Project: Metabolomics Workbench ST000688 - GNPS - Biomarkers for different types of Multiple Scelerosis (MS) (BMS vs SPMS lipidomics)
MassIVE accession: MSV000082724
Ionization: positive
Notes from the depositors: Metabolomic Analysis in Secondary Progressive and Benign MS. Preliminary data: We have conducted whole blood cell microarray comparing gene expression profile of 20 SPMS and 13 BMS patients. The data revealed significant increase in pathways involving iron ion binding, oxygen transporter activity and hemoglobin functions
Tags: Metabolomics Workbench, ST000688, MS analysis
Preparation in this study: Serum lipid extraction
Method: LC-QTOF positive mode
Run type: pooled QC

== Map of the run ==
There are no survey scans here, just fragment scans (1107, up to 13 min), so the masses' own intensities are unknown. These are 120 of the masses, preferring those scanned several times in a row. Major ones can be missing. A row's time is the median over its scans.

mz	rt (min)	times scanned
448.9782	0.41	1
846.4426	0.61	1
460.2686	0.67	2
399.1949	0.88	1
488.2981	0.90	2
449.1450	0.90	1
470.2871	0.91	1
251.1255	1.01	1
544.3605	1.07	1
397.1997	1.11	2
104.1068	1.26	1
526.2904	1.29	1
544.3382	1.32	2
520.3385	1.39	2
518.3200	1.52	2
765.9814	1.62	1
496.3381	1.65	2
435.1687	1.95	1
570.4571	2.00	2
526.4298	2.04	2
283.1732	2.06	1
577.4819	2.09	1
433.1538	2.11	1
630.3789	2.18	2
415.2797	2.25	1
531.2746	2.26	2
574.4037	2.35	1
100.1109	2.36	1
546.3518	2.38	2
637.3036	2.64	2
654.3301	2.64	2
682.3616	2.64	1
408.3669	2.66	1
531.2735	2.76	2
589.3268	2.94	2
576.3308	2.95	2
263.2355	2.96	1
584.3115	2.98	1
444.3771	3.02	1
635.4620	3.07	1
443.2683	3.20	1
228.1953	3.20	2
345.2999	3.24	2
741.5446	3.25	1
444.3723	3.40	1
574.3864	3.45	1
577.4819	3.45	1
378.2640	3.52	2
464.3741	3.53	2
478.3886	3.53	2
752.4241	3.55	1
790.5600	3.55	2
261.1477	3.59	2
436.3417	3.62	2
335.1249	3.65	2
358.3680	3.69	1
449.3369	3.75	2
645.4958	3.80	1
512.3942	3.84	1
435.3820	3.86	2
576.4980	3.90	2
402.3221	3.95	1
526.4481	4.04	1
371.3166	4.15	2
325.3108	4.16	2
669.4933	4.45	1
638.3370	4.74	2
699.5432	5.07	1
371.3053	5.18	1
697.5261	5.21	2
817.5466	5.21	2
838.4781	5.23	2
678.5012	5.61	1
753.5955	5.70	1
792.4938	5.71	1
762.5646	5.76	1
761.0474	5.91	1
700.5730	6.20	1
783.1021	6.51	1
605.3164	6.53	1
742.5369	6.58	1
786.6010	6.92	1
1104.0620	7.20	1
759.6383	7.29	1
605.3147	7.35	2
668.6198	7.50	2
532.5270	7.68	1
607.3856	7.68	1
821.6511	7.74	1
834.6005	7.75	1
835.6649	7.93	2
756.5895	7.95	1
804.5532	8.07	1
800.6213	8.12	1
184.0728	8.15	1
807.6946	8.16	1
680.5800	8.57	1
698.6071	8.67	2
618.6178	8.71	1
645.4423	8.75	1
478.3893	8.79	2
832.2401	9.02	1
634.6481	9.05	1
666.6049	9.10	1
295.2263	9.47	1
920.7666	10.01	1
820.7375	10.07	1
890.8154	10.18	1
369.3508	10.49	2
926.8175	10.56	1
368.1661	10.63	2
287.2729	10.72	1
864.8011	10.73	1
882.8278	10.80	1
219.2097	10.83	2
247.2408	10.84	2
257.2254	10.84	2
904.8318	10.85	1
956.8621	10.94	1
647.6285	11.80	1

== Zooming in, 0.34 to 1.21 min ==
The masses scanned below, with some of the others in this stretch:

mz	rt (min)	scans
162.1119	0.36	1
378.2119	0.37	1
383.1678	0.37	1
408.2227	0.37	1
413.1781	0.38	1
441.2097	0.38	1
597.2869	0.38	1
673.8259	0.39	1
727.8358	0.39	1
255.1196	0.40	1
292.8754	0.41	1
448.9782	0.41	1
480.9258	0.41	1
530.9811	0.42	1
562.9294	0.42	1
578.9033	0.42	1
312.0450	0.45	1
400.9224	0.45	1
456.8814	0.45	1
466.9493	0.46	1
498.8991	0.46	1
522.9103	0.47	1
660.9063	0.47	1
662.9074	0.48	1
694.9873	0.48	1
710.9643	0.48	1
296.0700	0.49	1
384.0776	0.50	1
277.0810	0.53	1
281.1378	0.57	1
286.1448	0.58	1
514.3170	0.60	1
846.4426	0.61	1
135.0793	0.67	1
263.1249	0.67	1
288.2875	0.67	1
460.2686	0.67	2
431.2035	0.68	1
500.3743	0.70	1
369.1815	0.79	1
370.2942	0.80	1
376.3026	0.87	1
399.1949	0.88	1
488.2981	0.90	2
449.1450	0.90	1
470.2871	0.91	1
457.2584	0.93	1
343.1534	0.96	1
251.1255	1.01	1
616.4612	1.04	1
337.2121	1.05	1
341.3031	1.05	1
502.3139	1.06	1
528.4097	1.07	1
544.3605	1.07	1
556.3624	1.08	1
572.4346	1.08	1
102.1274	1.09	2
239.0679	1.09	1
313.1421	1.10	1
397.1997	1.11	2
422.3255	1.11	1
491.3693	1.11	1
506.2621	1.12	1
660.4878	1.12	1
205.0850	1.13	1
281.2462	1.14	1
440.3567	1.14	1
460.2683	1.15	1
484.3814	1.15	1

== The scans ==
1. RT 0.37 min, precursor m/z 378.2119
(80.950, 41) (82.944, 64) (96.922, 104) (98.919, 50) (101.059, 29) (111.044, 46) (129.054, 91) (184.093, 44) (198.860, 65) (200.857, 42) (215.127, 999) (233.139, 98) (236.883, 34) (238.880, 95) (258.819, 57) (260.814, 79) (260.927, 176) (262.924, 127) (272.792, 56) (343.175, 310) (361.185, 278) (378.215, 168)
Best ion formula, uncertain: C17H32NO8+. Another ion of the same compound would help confirm this.
Assigned peaks:
  m/z 378.215 C17H32NO8+ (precursor)
  m/z 361.185 C17H29O8+
  m/z 343.175 C17H27O7+
  m/z 233.139 C11H21O5+
  m/z 215.127 C11H19O4+
  m/z 129.054 C6H9O3+
  m/z 111.044 C6H7O2+

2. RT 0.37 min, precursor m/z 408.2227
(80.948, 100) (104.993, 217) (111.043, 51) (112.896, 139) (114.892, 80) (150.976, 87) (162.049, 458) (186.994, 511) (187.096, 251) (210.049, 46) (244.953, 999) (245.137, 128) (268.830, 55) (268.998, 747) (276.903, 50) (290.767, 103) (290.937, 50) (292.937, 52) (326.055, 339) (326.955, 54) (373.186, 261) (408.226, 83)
The ion is C18H34NO9+. A better scan would help confirm this. Much of the strong signal is not assigned to this ion.

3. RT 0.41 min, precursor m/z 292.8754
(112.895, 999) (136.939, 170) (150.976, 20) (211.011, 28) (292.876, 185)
Probably not a sample metabolite as such: salt cluster ion, C2H6O6ClPNaK2+.

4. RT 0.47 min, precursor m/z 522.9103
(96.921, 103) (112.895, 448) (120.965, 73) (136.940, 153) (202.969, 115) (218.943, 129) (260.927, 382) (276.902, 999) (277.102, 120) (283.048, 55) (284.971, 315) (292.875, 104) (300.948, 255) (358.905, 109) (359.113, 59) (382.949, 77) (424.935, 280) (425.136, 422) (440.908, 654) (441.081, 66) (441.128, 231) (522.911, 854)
Likely inorganic or metal-containing ion.

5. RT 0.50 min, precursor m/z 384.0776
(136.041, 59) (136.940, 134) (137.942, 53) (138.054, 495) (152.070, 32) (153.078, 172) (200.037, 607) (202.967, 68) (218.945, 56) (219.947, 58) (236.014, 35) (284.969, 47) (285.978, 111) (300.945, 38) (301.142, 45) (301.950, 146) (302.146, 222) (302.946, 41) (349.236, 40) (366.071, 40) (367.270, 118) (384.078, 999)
Best ion formula, uncertain: C16H19ClN3O4S+.
Assigned peaks:
  m/z 384.078 C16H19ClN3O4S+ (precursor)
  m/z 219.947 C6H3ClNO4S+
  m/z 202.967 C6H4ClN2O2S+
  m/z 200.037 C8H10NO3S+
  m/z 152.070 C8H10NO2+
  m/z 138.054 C7H8NO2+

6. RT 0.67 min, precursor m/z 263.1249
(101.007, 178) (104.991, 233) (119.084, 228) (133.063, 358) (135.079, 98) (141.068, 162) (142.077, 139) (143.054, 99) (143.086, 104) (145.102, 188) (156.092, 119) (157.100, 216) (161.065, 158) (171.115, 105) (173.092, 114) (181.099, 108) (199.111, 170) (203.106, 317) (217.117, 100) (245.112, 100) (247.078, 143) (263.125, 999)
Formula: undetermined. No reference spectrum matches.

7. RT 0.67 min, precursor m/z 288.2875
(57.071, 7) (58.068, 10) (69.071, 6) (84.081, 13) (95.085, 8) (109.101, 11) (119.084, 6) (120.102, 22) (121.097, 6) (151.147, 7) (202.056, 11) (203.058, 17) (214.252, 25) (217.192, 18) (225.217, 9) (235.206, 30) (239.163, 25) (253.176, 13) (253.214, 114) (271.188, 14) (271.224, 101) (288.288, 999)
Best ion formula, uncertain: C17H38NO2+.

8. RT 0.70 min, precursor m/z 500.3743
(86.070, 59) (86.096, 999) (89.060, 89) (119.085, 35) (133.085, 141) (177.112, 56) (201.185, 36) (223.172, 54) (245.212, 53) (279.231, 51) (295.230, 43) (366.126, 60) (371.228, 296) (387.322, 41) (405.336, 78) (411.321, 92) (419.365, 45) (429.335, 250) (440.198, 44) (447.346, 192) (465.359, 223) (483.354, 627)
Small ions: 89.060 C4H9O2+, 86.096 C5H12N+, 86.070 C3H8N3+. Formula: undetermined. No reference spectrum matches.

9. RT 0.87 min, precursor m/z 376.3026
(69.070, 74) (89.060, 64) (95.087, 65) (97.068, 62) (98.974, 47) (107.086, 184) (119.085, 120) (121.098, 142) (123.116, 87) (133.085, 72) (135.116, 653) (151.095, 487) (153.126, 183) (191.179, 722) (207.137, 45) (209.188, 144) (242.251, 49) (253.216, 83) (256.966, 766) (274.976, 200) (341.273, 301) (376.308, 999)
Best ion formula, uncertain: C20H42NO5+.
Assigned peaks:
  m/z 376.308 C20H42NO5+ (precursor)
  m/z 191.179 C14H23+
  m/z 153.126 C10H17O+
  m/z 151.095 C6H15O4+
  m/z 135.116 C10H15+
  m/z 123.116 C9H15+
  m/z 119.085 C9H11+
  m/z 107.086 C8H11+
  m/z 69.070 C5H9+

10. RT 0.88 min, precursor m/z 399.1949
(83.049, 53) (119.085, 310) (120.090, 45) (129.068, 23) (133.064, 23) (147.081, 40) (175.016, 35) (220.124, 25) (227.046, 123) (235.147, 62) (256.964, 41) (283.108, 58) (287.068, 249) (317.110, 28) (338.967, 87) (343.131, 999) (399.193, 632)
Losses from the precursor: C4H8 to 343.131. Small ions: 119.085 C9H11+. Formula: undetermined. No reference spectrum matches.

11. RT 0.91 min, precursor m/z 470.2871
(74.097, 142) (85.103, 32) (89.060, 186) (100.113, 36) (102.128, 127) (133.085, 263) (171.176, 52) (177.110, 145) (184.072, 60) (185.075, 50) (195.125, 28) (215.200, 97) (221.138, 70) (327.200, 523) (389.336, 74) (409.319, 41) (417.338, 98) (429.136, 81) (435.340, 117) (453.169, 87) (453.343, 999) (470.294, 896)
Small ions: 102.128 C6H16N+, 89.060 C4H9O2+, 74.097 C4H12N+. Formula: undetermined. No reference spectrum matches.

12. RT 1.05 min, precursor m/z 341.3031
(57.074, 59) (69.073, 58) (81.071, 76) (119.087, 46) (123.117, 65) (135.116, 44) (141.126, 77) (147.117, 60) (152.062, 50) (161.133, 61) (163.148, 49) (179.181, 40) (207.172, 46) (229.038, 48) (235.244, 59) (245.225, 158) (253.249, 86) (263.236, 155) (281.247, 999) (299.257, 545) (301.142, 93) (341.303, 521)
C21H41O3+; most likely C21H40O3 as [M+H]+. No structure assigned.
Assigned peaks:
  m/z 341.303 C21H41O3+ (precursor)
  m/z 299.257 C18H35O3+
  m/z 281.247 C18H33O2+
  m/z 263.236 C18H31O+
  m/z 245.225 C18H29+
  m/z 163.148 C12H19+
  m/z 161.133 C12H17+
  m/z 147.117 C11H15+
  m/z 141.126 C9H17O+
  m/z 135.116 C10H15+
  m/z 123.117 C9H15+
  m/z 81.071 C6H9+

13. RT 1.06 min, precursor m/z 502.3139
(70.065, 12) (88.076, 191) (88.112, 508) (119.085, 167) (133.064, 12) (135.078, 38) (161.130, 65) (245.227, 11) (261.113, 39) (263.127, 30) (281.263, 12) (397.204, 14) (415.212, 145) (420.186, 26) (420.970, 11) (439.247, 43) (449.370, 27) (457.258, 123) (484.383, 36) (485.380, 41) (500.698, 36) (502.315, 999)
Losses from the precursor: C2H7N to 457.258. Small ions: 119.085 C9H11+, 88.112 C5H14N+, 88.076 C4H10NO+. Formula candidates: C29H44NO6+ 0.24. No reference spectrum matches.

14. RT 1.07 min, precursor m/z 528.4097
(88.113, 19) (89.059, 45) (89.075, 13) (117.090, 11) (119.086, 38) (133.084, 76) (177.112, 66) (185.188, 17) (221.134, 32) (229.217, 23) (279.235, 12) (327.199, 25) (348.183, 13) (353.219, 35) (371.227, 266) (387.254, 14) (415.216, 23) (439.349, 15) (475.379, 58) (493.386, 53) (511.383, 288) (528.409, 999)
Tentatively CCCCCCCCCCOCCOCCOCCOCCOCCOCCOCCOCCO or a related isomer (C26H54O9, [M+NH4]+). Class: Organooxygen compounds.
Assigned peaks:
  m/z 528.409 C26H58NO9+ (precursor)
  m/z 511.383 C26H55O9+
  m/z 371.227 C16H35O9+
  m/z 327.199 C14H31O8+
  m/z 229.217 C14H29O2+
  m/z 221.134 C17H17+
  m/z 177.112 C8H17O4+
  m/z 133.084 C6H13O3+
  m/z 119.086 C9H11+
  m/z 89.059 C4H9O2+

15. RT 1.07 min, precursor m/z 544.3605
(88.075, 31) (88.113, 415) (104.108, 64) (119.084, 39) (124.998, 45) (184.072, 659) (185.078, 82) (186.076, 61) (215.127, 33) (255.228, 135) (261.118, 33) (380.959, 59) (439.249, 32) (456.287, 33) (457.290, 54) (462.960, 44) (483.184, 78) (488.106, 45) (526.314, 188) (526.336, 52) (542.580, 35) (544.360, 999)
Small ions: 104.108 C5H14NO+, 88.113 C5H14N+. Formula: undetermined. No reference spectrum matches.

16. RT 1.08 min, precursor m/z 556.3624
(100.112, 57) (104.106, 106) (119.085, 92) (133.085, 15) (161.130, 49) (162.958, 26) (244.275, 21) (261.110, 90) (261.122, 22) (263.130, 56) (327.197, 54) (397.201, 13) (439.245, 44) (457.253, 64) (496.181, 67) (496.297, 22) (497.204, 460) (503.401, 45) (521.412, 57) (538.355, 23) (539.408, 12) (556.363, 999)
Small ions: 119.085 C9H11+, 104.106 C5H14NO+, 100.112 C6H14N+. Formula: undetermined. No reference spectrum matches.

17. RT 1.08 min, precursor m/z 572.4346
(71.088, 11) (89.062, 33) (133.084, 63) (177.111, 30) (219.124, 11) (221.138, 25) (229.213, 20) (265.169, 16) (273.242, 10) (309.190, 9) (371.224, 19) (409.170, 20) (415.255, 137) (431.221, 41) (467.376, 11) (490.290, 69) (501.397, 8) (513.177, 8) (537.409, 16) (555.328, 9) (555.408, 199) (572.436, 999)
Best ion formula, uncertain: C28H62NO10+. This spectrum alone may not be enough to confirm it.
Assigned peaks:
  m/z 572.436 C28H62NO10+ (precursor)
  m/z 555.408 C28H59O10+
  m/z 415.255 C18H39O10+
  m/z 309.190 C14H29O7+
  m/z 273.242 C16H33O3+
  m/z 221.138 C10H21O5+
  m/z 219.124 C10H19O5+
  m/z 177.111 C8H17O4+
Chance of each structure for C28H58O10 [M+NH4]+:
  22% CCCCCCCCCCOCCOCCOCCOCCOCCOCCOCCOCCOCCO
  78% something else

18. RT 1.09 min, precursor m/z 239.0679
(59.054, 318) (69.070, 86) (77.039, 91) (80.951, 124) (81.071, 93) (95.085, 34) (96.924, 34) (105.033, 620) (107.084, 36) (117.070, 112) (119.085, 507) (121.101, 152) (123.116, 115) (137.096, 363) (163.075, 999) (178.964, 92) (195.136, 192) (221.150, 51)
Best ion formula, uncertain: C15H11O3+. A better scan would help confirm this.

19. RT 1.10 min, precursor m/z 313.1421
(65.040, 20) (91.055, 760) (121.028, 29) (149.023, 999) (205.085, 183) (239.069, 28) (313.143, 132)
Tentatively Benzyl butyl phthalate, CCCCOC(=O)c1ccccc1C(=O)OCc1ccccc1 or a related isomer (C19H20O4, [M+H]+).
Assigned peaks:
  m/z 313.143 C19H21O4+ (precursor)
  m/z 205.085 C12H13O3+
  m/z 149.023 C8H5O3+
  m/z 91.055 C7H7+

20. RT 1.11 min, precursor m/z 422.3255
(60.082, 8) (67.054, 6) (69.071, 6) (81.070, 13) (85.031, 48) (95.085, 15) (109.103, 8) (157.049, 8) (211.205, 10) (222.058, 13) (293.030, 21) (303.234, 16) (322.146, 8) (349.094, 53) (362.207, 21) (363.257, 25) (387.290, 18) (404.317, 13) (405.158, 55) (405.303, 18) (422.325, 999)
Best ion formula, uncertain: C25H44NO4+.

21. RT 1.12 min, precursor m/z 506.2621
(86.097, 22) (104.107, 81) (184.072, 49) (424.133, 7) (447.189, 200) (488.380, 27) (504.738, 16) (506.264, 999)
Likely the lipid LPC 14:0 (C22H46NO7P, [M+K]+).
Assigned peaks:
  m/z 506.264 C22H46KNO7P+ (precursor)
  m/z 447.189 C19H37KO7P+
  m/z 104.107 C5H14NO+
  m/z 86.097 C5H12N+

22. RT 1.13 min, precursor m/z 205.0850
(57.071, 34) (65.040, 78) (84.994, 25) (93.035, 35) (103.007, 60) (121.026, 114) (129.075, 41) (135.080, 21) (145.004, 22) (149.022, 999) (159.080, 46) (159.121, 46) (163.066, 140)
C12H13O3+; most likely C12H12O3 as [M+H]+. No structure assigned.
Assigned peaks:
  m/z 159.080 C11H11O+
  m/z 149.022 C8H5O3+

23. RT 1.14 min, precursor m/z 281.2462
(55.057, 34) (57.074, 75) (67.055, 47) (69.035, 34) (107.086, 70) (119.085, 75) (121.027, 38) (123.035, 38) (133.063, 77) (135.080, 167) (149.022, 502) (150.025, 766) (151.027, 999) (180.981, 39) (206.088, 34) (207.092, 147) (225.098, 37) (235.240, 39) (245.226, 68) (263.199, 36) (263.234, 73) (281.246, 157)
Small ions: 107.086 C8H11+. Formula: undetermined. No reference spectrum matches.

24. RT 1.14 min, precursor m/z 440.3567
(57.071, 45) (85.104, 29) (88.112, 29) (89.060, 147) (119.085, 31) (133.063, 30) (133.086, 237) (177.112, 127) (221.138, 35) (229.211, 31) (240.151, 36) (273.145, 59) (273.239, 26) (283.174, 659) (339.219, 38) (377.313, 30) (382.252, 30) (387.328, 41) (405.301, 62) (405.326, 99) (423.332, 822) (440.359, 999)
Tentatively CCCCCCCCCCOCCOCCOCCOCCOCCOCCO or a related isomer (C22H46O7, [M+NH4]+). Class: Organooxygen compounds.
Assigned peaks:
  m/z 440.359 C22H50NO7+ (precursor)
  m/z 423.332 C22H47O7+
  m/z 283.174 C12H27O7+
  m/z 221.138 C10H21O5+
  m/z 177.112 C8H17O4+
  m/z 133.086 C6H13O3+
  m/z 89.060 C4H9O2+

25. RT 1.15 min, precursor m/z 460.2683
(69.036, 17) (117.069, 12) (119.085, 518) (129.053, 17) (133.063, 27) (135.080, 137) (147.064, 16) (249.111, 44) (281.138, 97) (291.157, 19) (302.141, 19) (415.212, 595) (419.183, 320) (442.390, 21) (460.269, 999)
Best ion formula, uncertain: C26H38NO6+.
Assigned peaks:
  m/z 460.269 C26H38NO6+ (precursor)
  m/z 415.212 C24H31O6+
  m/z 281.138 C15H21O5+
  m/z 249.111 C14H17O4+
  m/z 135.080 C9H11O+
  m/z 119.085 C9H11+

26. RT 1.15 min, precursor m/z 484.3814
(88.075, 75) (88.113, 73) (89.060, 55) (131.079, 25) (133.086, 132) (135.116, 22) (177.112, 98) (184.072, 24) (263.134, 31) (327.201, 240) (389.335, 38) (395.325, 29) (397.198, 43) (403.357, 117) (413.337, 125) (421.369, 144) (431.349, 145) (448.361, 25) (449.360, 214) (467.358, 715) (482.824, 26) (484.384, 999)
Small ions: 89.060 C4H9O2+, 88.113 C5H14N+, 88.075 C4H10NO+. Formula: undetermined. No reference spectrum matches.

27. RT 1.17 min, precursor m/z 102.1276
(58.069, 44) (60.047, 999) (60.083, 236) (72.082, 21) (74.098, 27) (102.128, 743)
Best ion formula, uncertain: C6H16N+. Much of the strong signal is not assigned to this ion.

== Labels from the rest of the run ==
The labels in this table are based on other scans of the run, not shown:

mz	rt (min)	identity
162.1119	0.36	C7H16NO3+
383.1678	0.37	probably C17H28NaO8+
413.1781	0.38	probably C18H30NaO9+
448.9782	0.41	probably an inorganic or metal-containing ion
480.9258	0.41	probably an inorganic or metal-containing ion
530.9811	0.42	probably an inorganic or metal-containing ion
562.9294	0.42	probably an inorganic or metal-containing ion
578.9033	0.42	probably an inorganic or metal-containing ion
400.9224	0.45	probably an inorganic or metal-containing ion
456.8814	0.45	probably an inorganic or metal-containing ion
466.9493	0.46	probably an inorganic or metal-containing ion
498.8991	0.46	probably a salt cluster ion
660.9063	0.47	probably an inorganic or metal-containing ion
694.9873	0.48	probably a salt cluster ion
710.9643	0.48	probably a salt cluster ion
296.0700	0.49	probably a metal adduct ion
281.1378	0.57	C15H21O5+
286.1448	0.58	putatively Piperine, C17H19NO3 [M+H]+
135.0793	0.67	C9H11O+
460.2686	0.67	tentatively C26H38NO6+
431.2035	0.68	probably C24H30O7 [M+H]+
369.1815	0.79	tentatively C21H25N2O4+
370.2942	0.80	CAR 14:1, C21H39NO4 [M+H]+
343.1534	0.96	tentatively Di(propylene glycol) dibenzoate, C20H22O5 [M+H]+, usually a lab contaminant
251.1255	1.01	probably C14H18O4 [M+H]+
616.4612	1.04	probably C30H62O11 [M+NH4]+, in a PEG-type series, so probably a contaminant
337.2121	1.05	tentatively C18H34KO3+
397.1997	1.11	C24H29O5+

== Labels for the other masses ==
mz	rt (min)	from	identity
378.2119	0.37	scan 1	tentatively C17H32NO8+
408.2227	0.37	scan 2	probably C18H34NO9+ (the spectrum may be mixed)
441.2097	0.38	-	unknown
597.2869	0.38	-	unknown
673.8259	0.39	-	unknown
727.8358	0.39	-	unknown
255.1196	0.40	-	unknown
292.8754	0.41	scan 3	probably a salt cluster ion
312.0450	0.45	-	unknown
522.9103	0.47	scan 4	probably an inorganic or metal-containing ion
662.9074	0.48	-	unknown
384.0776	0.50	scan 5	tentatively C16H19ClN3O4S+
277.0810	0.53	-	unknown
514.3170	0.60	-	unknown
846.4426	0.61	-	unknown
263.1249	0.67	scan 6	unknown
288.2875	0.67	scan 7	tentatively C17H38NO2+
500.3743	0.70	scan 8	unknown
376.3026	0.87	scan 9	tentatively C20H42NO5+
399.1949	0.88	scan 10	unknown
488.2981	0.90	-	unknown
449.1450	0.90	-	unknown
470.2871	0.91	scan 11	unknown
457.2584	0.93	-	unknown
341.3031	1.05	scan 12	probably C21H40O3 [M+H]+
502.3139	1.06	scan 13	unknown
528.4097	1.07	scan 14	tentatively CCCCCCCCCCOCCOCCOCCOCCOCCOCCOCCOCCO or an isomer, C26H54O9 [M+NH4]+, usually a lab contaminant
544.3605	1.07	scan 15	unknown
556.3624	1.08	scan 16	unknown
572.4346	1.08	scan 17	tentatively C28H62NO10+, in a PEG-type series, so probably a contaminant
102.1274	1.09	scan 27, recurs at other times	tentatively C6H16N+ (the spectrum may be mixed) (perhaps background, or a peak's tail)
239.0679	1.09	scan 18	tentatively C15H11O3+
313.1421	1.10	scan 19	tentatively Benzyl butyl phthalate or an isomer, C19H20O4 [M+H]+, usually a lab contaminant
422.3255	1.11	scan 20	tentatively C25H44NO4+
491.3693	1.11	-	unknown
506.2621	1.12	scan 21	likely LPC 14:0, C22H46NO7P [M+K]+
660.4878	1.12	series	likely a PEG-type polymer or detergent, in a series 44.026 Da apart in neutral mass
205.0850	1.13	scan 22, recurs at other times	probably C12H12O3 [M+H]+ (perhaps background, or a peak's tail)
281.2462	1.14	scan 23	unknown
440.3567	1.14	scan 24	tentatively CCCCCCCCCCOCCOCCOCCOCCOCCOCCO or an isomer, C22H46O7 [M+NH4]+, usually a lab contaminant
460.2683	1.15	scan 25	tentatively C26H38NO6+
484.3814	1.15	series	likely a PEG-type polymer or detergent, in a series 44.026 Da apart in neutral mass